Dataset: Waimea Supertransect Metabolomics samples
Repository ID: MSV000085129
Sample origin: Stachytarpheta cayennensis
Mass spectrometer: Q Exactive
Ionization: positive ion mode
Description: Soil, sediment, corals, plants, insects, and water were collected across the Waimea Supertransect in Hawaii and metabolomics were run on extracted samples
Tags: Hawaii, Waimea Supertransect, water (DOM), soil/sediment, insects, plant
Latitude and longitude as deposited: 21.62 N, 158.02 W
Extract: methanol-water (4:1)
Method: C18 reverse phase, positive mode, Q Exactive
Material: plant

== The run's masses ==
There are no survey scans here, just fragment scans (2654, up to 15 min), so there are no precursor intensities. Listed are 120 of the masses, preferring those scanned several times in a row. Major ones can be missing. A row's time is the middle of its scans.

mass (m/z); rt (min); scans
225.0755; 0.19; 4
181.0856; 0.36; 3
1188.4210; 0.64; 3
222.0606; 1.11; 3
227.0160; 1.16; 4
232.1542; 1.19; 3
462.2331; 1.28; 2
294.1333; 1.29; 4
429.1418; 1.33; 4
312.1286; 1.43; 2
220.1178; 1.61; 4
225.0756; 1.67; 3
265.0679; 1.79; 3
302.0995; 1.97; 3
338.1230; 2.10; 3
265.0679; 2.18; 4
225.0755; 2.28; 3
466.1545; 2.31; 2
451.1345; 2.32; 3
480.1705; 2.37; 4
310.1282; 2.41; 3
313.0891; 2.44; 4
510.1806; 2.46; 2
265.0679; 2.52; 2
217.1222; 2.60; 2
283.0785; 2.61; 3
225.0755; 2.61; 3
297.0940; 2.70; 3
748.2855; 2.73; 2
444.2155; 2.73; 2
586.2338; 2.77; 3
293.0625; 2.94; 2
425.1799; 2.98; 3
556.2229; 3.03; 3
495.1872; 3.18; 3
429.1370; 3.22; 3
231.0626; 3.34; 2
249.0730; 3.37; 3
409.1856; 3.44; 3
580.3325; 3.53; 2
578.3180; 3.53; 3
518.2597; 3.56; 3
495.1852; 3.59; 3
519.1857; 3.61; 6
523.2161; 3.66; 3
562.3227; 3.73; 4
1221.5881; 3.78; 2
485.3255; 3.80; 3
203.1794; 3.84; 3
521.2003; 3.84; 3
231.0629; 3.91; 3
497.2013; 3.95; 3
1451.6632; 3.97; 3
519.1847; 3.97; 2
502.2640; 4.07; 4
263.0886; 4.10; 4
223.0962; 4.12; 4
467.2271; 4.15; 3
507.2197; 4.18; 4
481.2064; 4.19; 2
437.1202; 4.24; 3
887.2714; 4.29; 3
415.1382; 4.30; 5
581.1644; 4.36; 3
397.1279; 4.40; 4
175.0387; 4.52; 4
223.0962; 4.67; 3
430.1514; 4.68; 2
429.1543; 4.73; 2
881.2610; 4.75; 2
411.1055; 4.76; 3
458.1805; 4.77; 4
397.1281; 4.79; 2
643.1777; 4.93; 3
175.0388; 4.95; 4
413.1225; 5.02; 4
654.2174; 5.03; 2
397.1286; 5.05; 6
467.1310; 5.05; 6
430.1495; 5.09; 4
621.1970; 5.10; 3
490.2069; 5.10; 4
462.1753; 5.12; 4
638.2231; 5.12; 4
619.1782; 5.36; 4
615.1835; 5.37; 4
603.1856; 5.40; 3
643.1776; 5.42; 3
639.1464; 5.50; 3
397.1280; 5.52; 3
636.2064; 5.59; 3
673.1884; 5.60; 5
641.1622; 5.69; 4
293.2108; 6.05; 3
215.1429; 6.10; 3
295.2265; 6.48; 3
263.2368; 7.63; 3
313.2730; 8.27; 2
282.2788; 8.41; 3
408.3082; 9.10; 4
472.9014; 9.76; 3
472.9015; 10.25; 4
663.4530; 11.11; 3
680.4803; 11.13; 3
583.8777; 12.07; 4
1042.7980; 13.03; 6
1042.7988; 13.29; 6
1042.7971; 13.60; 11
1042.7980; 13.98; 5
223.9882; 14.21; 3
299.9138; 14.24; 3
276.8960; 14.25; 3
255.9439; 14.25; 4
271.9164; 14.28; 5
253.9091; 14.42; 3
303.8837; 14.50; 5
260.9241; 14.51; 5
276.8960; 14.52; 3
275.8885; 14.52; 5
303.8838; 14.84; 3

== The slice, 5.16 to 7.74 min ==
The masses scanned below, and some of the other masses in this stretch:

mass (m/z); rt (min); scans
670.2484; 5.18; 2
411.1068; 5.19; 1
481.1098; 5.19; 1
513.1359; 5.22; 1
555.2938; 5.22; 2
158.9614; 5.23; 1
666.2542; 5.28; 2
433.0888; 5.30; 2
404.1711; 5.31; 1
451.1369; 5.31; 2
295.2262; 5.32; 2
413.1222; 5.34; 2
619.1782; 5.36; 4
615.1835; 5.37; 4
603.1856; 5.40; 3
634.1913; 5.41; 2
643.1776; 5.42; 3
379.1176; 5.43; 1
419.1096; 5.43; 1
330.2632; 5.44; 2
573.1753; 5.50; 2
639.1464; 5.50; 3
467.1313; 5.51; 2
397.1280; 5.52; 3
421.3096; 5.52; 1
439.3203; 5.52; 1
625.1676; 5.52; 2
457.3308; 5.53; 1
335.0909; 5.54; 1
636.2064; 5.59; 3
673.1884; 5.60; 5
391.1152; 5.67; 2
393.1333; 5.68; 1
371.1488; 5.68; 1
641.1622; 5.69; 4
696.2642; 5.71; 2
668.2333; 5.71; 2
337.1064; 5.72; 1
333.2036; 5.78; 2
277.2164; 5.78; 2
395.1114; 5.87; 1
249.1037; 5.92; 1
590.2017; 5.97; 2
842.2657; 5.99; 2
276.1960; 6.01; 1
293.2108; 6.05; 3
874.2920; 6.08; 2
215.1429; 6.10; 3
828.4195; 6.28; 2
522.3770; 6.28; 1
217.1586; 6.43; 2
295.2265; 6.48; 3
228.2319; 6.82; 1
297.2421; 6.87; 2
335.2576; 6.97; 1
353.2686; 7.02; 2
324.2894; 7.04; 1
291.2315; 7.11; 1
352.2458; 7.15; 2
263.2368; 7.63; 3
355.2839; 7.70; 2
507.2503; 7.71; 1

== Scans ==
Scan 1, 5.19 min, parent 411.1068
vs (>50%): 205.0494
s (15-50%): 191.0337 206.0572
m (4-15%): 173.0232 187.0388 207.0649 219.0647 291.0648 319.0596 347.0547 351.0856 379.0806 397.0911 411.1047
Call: Ion formula probably C22H19O8+.
Fragment ions:
  411.1047 = precursor
  397.0911 = C21H17O8+ (loss of CH2)
  379.0806 = C21H15O7+ (loss of CH4O)
  351.0856 = C20H15O6+ (loss of C2H4O2)
  347.0547 = C20H11O6+
  319.0596 = C19H11O5+ (loss of C3H8O3)
  291.0648 = C18H11O4+
  219.0647 = C12H11O4+
  207.0649 = C11H11O4+
  206.0572 = C11H10O4+•
  205.0494 = C11H9O4+
  191.0337 = C10H7O4+
  187.0388 = C11H7O3+

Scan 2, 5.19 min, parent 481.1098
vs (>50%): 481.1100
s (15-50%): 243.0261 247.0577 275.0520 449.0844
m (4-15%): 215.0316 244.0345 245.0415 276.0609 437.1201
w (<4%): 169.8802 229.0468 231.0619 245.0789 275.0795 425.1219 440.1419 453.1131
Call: Ion C23H22NaO10+, likely [M+Na]+ of C23H22O10; structure open.
Fragment ions:
  481.1100 = precursor
  449.0844 = C22H18NaO9+ (loss of CH4O)
  437.1201 = C22H22NaO8+ (loss of CO2)
  425.1219 = C21H22NaO8+ (loss of C2O2)
  276.0609 = C12H13NaO6+•
  275.0520 = C12H12NaO6+
  247.0577 = C11H12NaO5+
  245.0789 = C12H14NaO4+
  245.0415 = C11H10NaO5+
  244.0345 = C11H9NaO5+•
  243.0261 = C11H8NaO5+
  229.0468 = C11H10NaO4+
  215.0316 = C10H8NaO4+

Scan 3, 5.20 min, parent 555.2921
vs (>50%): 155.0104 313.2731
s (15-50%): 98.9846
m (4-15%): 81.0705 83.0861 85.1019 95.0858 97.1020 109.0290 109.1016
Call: Probably LPI 16:0, C25H49O12P, as [M+H-H2O]+.
Fragment ions:
  313.2731 = C19H37O3+
  155.0104 = C3H8O5P+
  109.1016 = C8H13+
  109.0290 = C6H5O2+
  98.9846 = H4O4P+
  97.1020 = C7H13+
  95.0858 = C7H11+
  85.1019 = C6H13+
  83.0861 = C6H11+
  81.0705 = C6H9+

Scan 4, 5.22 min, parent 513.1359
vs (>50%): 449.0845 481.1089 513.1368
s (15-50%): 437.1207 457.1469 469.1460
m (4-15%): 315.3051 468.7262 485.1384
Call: Losses from the precursor: CO2 to 469.1460. Formula candidates: C21H25N2O13+, score 0.19. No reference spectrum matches.

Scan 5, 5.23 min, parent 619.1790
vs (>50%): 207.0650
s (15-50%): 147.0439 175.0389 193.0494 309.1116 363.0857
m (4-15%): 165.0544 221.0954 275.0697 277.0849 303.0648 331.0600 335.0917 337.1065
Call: Ion formula probably C33H31O12+.
Fragment ions:
  363.0857 = C21H15O6+
  337.1065 = C20H17O5+
  335.0917 = C20H15O5+
  331.0600 = C20H11O5+
  309.1116 = C19H17O4+
  303.0648 = C19H11O4+
  275.0697 = C18H11O3+
  221.0954 = C16H13O+
  207.0650 = C11H11O4+
  193.0494 = C10H9O4+
  175.0389 = C10H7O3+
  165.0544 = C9H9O3+
  147.0439 = C9H7O2+

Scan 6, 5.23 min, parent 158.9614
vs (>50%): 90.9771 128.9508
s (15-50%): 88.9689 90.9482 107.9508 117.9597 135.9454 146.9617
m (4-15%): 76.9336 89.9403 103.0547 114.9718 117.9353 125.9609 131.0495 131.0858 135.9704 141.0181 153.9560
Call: Likely salt cluster ion.

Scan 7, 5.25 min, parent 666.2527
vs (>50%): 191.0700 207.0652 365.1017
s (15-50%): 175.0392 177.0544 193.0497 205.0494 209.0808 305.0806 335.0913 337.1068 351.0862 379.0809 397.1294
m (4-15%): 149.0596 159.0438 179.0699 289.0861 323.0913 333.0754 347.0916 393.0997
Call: Ion C35H40NO12+, likely [M+NH4]+ of C35H36O12; structure open.
Fragment ions:
  397.1294 = C22H21O7+
  379.0809 = C21H15O7+
  365.1017 = C21H17O6+
  351.0862 = C20H15O6+
  347.0916 = C21H15O5+
  337.1068 = C20H17O5+
  335.0913 = C20H15O5+
  333.0754 = C20H13O5+
  323.0913 = C19H15O5+
  305.0806 = C19H13O4+
  289.0861 = C19H13O3+
  209.0808 = C11H13O4+
  207.0652 = C11H11O4+
  205.0494 = C11H9O4+
  193.0497 = C10H9O4+
  191.0700 = C11H11O3+
  179.0699 = C10H11O3+
  177.0544 = C10H9O3+
  175.0392 = C10H7O3+
  159.0438 = C10H7O2+
  149.0596 = C9H9O2+

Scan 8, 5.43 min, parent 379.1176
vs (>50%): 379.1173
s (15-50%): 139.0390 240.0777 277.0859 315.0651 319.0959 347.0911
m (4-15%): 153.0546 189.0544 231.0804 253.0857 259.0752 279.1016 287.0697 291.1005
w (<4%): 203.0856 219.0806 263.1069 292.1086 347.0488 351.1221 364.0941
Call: Composition C22H19O6+; not identified further.
Fragment ions:
  379.1173 = precursor
  351.1221 = C21H19O5+ (loss of CO)
  347.0911 = C21H15O5+ (loss of CH4O)
  319.0959 = C20H15O4+ (loss of C2H4O2)
  315.0651 = C20H11O4+
  287.0697 = C19H11O3+ (loss of C3H8O3)
  279.1016 = C18H15O3+
  277.0859 = C18H13O3+
  263.1069 = C18H15O2+
  259.0752 = C18H11O2+
  253.0857 = C16H13O3+
  240.0777 = C15H12O3+•
  231.0804 = C17H11O+
  219.0806 = C16H11O+
  203.0856 = C16H11+
  189.0544 = C11H9O3+
  153.0546 = C8H9O3+
  139.0390 = C7H7O3+

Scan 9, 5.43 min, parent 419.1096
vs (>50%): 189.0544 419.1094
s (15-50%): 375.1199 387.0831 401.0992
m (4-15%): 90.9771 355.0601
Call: Ion C22H20NaO7+, likely [M+Na]+ of C22H20O7; structure open.
Fragment ions:
  419.1094 = precursor
  401.0992 = C22H18NaO6+ (loss of H2O)
  387.0831 = C21H16NaO6+ (loss of CH4O)
  375.1199 = C21H20NaO5+ (loss of CO2)
  189.0544 = C11H9O3+

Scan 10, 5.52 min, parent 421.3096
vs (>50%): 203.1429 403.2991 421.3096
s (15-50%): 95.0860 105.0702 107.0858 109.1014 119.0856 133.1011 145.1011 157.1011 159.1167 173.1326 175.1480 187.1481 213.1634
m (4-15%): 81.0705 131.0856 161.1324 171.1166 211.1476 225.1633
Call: Composition C29H41O2+; not identified further.
Fragment ions:
  421.3096 = precursor
  403.2991 = C29H39O+ (loss of H2O)
  225.1633 = C17H21+
  213.1634 = C16H21+
  211.1476 = C16H19+
  203.1429 = C14H19O+
  187.1481 = C14H19+
  175.1480 = C13H19+
  173.1326 = C13H17+
  171.1166 = C13H15+
  161.1324 = C12H17+
  159.1167 = C12H15+
  157.1011 = C12H13+
  145.1011 = C11H13+
  133.1011 = C10H13+
  131.0856 = C10H11+
  119.0856 = C9H11+
  109.1014 = C8H13+
  107.0858 = C8H11+
  105.0702 = C8H9+
  95.0860 = C7H11+
  81.0705 = C6H9+

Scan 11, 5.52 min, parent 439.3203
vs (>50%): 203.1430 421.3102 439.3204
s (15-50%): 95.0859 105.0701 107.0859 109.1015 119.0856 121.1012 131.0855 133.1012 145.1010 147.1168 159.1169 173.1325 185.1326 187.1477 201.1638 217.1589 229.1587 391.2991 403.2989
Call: Level 3: related to the [M+H-H2O]+ ion of 9-acetyl-17-hydroxy-10,14-dimethyl-20-oxahexacyclo[11.9.0.0<2,10>.0<4,9>.0<14, 19>.0<19,21>]docosane, CC(=O)C12CCCCC1CC1C3CC4OC45CC(O)CCC5(C)C3CCC12C, with +C4H6O (+70.0419 Da). That gives C29H43O3+. The link is tentative.
Fragment ions:
  439.3204 = precursor
  421.3102 = C29H41O2+ (loss of H2O)
  403.2989 = C29H39O+ (loss of 2 H2O)
  229.1587 = C16H21O+
  217.1589 = C15H21O+
  203.1430 = C14H19O+
  201.1638 = C15H21+
  187.1477 = C14H19+
  185.1326 = C14H17+
  173.1325 = C13H17+
  159.1169 = C12H15+
  147.1168 = C11H15+
  145.1010 = C11H13+
  133.1012 = C10H13+
  131.0855 = C10H11+
  121.1012 = C9H13+
  119.0856 = C9H11+
  109.1015 = C8H13+
  107.0859 = C8H11+
  105.0701 = C8H9+
  95.0859 = C7H11+

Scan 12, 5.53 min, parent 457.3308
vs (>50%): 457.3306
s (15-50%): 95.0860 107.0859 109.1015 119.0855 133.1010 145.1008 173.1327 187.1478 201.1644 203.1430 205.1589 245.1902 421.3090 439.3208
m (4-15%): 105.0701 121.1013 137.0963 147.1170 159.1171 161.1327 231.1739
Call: Composition C29H45O4+; not identified further.
Fragment ions:
  457.3306 = precursor
  439.3208 = C29H43O3+ (loss of H2O)
  245.1902 = C17H25O+
  231.1739 = C16H23O+
  205.1589 = C14H21O+
  203.1430 = C14H19O+
  201.1644 = C15H21+
  187.1478 = C14H19+
  173.1327 = C13H17+
  161.1327 = C12H17+
  159.1171 = C12H15+
  147.1170 = C11H15+
  145.1008 = C11H13+
  137.0963 = C9H13O+
  133.1010 = C10H13+
  121.1013 = C9H13+
  119.0855 = C9H11+
  109.1015 = C8H13+
  107.0859 = C8H11+
  105.0701 = C8H9+
  95.0860 = C7H11+

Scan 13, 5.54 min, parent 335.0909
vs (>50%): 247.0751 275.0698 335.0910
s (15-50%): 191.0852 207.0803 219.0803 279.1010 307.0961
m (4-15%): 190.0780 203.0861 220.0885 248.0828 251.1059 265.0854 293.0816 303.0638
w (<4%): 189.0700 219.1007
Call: Composition C20H15O5+; not identified further.
Fragment ions:
  335.0910 = precursor
  307.0961 = C19H15O4+ (loss of CO)
  293.0816 = C18H13O4+ (loss of C2H2O)
  279.1010 = C18H15O3+ (loss of C2O2)
  275.0698 = C18H11O3+ (loss of C2H4O2)
  265.0854 = C17H13O3+ (loss of C3H2O2)
  251.1059 = C17H15O2+ (loss of C3O3)
  247.0751 = C17H11O2+ (loss of C3H4O3)
  219.0803 = C16H11O+
  207.0803 = C15H11O+
  203.0861 = C16H11+
  191.0852 = C15H11+
  189.0700 = C15H9+

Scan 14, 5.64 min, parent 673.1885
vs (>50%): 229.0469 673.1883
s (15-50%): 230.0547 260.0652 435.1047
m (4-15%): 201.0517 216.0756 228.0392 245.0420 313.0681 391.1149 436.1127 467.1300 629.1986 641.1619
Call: Ion C34H34NaO13+, likely [M+Na]+ of C34H34O13; structure open.
Fragment ions:
  673.1883 = precursor
  641.1619 = C33H30NaO12+ (loss of CH4O)
  629.1986 = C33H34NaO11+ (loss of CO2)
  436.1127 = C22H21NaO8+•
  435.1047 = C22H20NaO8+
  391.1149 = C21H20NaO6+
  313.0681 = C15H14NaO6+
  260.0652 = C12H13NaO5+•
  245.0420 = C11H10NaO5+
  230.0547 = C11H11NaO4+•
  229.0469 = C11H10NaO4+
  201.0517 = C10H10NaO3+

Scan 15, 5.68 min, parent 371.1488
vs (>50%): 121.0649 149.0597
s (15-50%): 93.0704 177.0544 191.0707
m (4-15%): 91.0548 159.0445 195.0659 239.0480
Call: Composition C21H23O6+; not identified further.
Fragment ions:
  195.0659 = C10H11O4+
  191.0707 = C11H11O3+
  177.0544 = C10H9O3+
  159.0445 = C10H7O2+
  149.0597 = C9H9O2+
  121.0649 = C8H9O+
  93.0704 = C7H9+
  91.0548 = C7H7+

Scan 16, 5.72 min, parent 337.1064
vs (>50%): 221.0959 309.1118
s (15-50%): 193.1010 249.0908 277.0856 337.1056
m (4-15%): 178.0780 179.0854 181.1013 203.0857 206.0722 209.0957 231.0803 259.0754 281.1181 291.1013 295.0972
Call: Ion formula probably C20H17O5+.
Fragment ions:
  337.1056 = precursor
  309.1118 = C19H17O4+ (loss of CO)
  295.0972 = C18H15O4+ (loss of C2H2O)
  291.1013 = C19H15O3+ (loss of CH2O2)
  281.1181 = C18H17O3+ (loss of C2O2)
  277.0856 = C18H13O3+ (loss of C2H4O2)
  259.0754 = C18H11O2+ (loss of C2H6O3)
  249.0908 = C17H13O2+ (loss of C3H4O3)
  231.0803 = C17H11O+
  221.0959 = C16H13O+
  209.0957 = C15H13O+
  203.0857 = C16H11+
  193.1010 = C15H13+
  181.1013 = C14H13+
  179.0854 = C14H11+

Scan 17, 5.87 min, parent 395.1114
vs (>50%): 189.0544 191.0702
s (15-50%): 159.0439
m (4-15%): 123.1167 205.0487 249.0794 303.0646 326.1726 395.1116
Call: Ion formula probably C22H19O7+.
Fragment ions:
  395.1116 = precursor
  303.0646 = C19H11O4+ (loss of C3H8O3)
  191.0702 = C11H11O3+
  189.0544 = C11H9O3+
  159.0439 = C10H7O2+
Ranked candidates for C22H18O7 [M+H]+:
  COC1CC(=O)c2cccc3c2C12Oc1cccc4c1C(O3)(O2)C(OC)CC4=O (in silico), p=10%
  none of these, p=90%

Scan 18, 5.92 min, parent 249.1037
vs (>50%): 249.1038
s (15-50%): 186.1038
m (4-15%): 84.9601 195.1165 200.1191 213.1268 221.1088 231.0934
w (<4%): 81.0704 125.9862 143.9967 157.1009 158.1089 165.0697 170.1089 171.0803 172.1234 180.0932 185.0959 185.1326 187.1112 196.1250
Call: Ion formula probably C15H18ClO+.
Fragment ions:
  249.1038 = precursor
  231.0934 = C15H16Cl+ (loss of H2O)
  221.1088 = C14H18Cl+ (loss of CO)
  213.1268 = C15H17O+ (loss of HCl)
  200.1191 = C14H16O+•
  196.1250 = C15H16+•
  195.1165 = C15H15+
  187.1112 = C13H15O+ (loss of C2H3Cl)
  186.1038 = C13H14O+•
  185.1326 = C14H17+ (loss of CHClO)
  185.0959 = C13H13O+ (loss of C2H5Cl)
  171.0803 = C12H11O+ (loss of C3H7Cl)
  170.1089 = C13H14+•
  157.1009 = C12H13+ (loss of C3H5ClO)
  125.9862 = C6H3ClO+•
  81.0704 = C6H9+

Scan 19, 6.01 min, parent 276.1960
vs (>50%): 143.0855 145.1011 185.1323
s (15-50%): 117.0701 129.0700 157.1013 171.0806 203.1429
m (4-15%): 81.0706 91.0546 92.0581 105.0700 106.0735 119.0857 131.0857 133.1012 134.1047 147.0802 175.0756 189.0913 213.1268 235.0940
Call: Composition C17H26NO2+; not identified further.
Fragment ions:
  213.1268 = C15H17O+
  203.1429 = C14H19O+ (loss of C3H7NO)
  189.0913 = C12H13O2+ (loss of C5H13N)
  185.1323 = C14H17+ (loss of C3H9NO2)
  175.0756 = C11H11O2+
  157.1013 = C12H13+
  147.0802 = C10H11O+
  145.1011 = C11H13+
  143.0855 = C11H11+
  133.1012 = C10H13+
  131.0857 = C10H11+
  129.0700 = C10H9+
  119.0857 = C9H11+
  117.0701 = C9H9+
  105.0700 = C8H9+
  91.0546 = C7H7+
  81.0706 = C6H9+

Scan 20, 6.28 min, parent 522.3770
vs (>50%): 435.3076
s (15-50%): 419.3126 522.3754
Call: Ion formula probably C28H53NNaO6+. This scan alone may not settle the call.
Fragment ions:
  522.3754 = precursor
  435.3076 = C24H44NaO5+ (loss of C4H9NO)
  419.3126 = C24H44NaO4+

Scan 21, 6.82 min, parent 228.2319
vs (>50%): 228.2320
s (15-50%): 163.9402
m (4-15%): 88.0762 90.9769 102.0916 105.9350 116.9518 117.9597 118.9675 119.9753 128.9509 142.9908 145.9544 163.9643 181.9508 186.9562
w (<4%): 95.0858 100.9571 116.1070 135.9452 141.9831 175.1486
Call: Likely inorganic or metal-containing ion.

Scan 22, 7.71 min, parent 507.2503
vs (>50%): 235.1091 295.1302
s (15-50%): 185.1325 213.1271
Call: Formula candidates: C27H40O7P+, score 0.49. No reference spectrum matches.

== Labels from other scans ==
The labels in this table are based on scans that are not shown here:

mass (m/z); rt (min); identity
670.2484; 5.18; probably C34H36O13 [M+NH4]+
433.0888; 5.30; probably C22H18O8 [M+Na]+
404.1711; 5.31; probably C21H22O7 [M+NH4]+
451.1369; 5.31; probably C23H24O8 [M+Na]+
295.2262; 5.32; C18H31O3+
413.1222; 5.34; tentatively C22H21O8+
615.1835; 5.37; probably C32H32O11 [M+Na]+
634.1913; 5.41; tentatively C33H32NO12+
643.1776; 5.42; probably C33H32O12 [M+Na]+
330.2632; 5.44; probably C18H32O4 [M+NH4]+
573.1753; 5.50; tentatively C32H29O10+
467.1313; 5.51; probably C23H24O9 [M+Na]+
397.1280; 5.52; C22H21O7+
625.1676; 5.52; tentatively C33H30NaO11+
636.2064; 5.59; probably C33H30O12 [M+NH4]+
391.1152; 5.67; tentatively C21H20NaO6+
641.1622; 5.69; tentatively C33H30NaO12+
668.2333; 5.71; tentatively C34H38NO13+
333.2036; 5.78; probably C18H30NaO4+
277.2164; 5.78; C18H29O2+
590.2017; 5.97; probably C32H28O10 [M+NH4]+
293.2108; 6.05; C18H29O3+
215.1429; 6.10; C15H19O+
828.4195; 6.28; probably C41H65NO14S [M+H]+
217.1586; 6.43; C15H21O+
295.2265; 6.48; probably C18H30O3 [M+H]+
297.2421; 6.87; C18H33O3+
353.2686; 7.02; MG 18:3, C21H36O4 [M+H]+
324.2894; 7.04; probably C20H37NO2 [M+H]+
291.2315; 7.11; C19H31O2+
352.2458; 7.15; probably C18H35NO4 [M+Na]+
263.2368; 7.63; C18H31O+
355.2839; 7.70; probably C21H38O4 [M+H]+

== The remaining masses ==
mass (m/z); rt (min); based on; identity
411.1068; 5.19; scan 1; tentatively C22H19O8+
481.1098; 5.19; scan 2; probably C23H22O10 [M+Na]+
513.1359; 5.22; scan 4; unassigned
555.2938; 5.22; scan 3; likely LPI 16:0, C25H49O12P [M+H-H2O]+
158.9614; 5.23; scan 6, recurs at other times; probably a salt cluster ion (perhaps background, or a peak's tail)
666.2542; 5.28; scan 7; probably C35H36O12 [M+NH4]+
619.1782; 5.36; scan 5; tentatively C33H31O12+
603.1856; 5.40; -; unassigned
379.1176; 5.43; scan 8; C22H19O6+
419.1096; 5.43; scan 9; probably C22H20O7 [M+Na]+
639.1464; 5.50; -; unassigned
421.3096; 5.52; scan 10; C29H41O2+
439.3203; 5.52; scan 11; C29H43O3+
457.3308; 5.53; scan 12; C29H45O4+
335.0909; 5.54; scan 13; C20H15O5+
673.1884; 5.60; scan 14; probably C34H34O13 [M+Na]+
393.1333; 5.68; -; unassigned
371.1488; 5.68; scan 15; C21H23O6+
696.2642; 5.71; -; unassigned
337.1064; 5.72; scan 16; tentatively C20H17O5+
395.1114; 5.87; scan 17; tentatively C22H19O7+
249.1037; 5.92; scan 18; tentatively C15H18ClO+
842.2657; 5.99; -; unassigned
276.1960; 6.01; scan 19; C17H26NO2+
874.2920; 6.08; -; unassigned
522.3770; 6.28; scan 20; tentatively C28H53NNaO6+
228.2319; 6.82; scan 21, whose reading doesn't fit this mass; unassigned
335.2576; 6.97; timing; probably [M+H-H2O]+ of the molecule that gives 353.2686 (MG 18:3)
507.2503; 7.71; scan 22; unassigned

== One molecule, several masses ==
- At 7.02 min, 2 masses probably come from one molecule, MG 18:3 (C21H36O4): 353.2686 [M+H]+ and 335.2576 [M+H-H2O]+.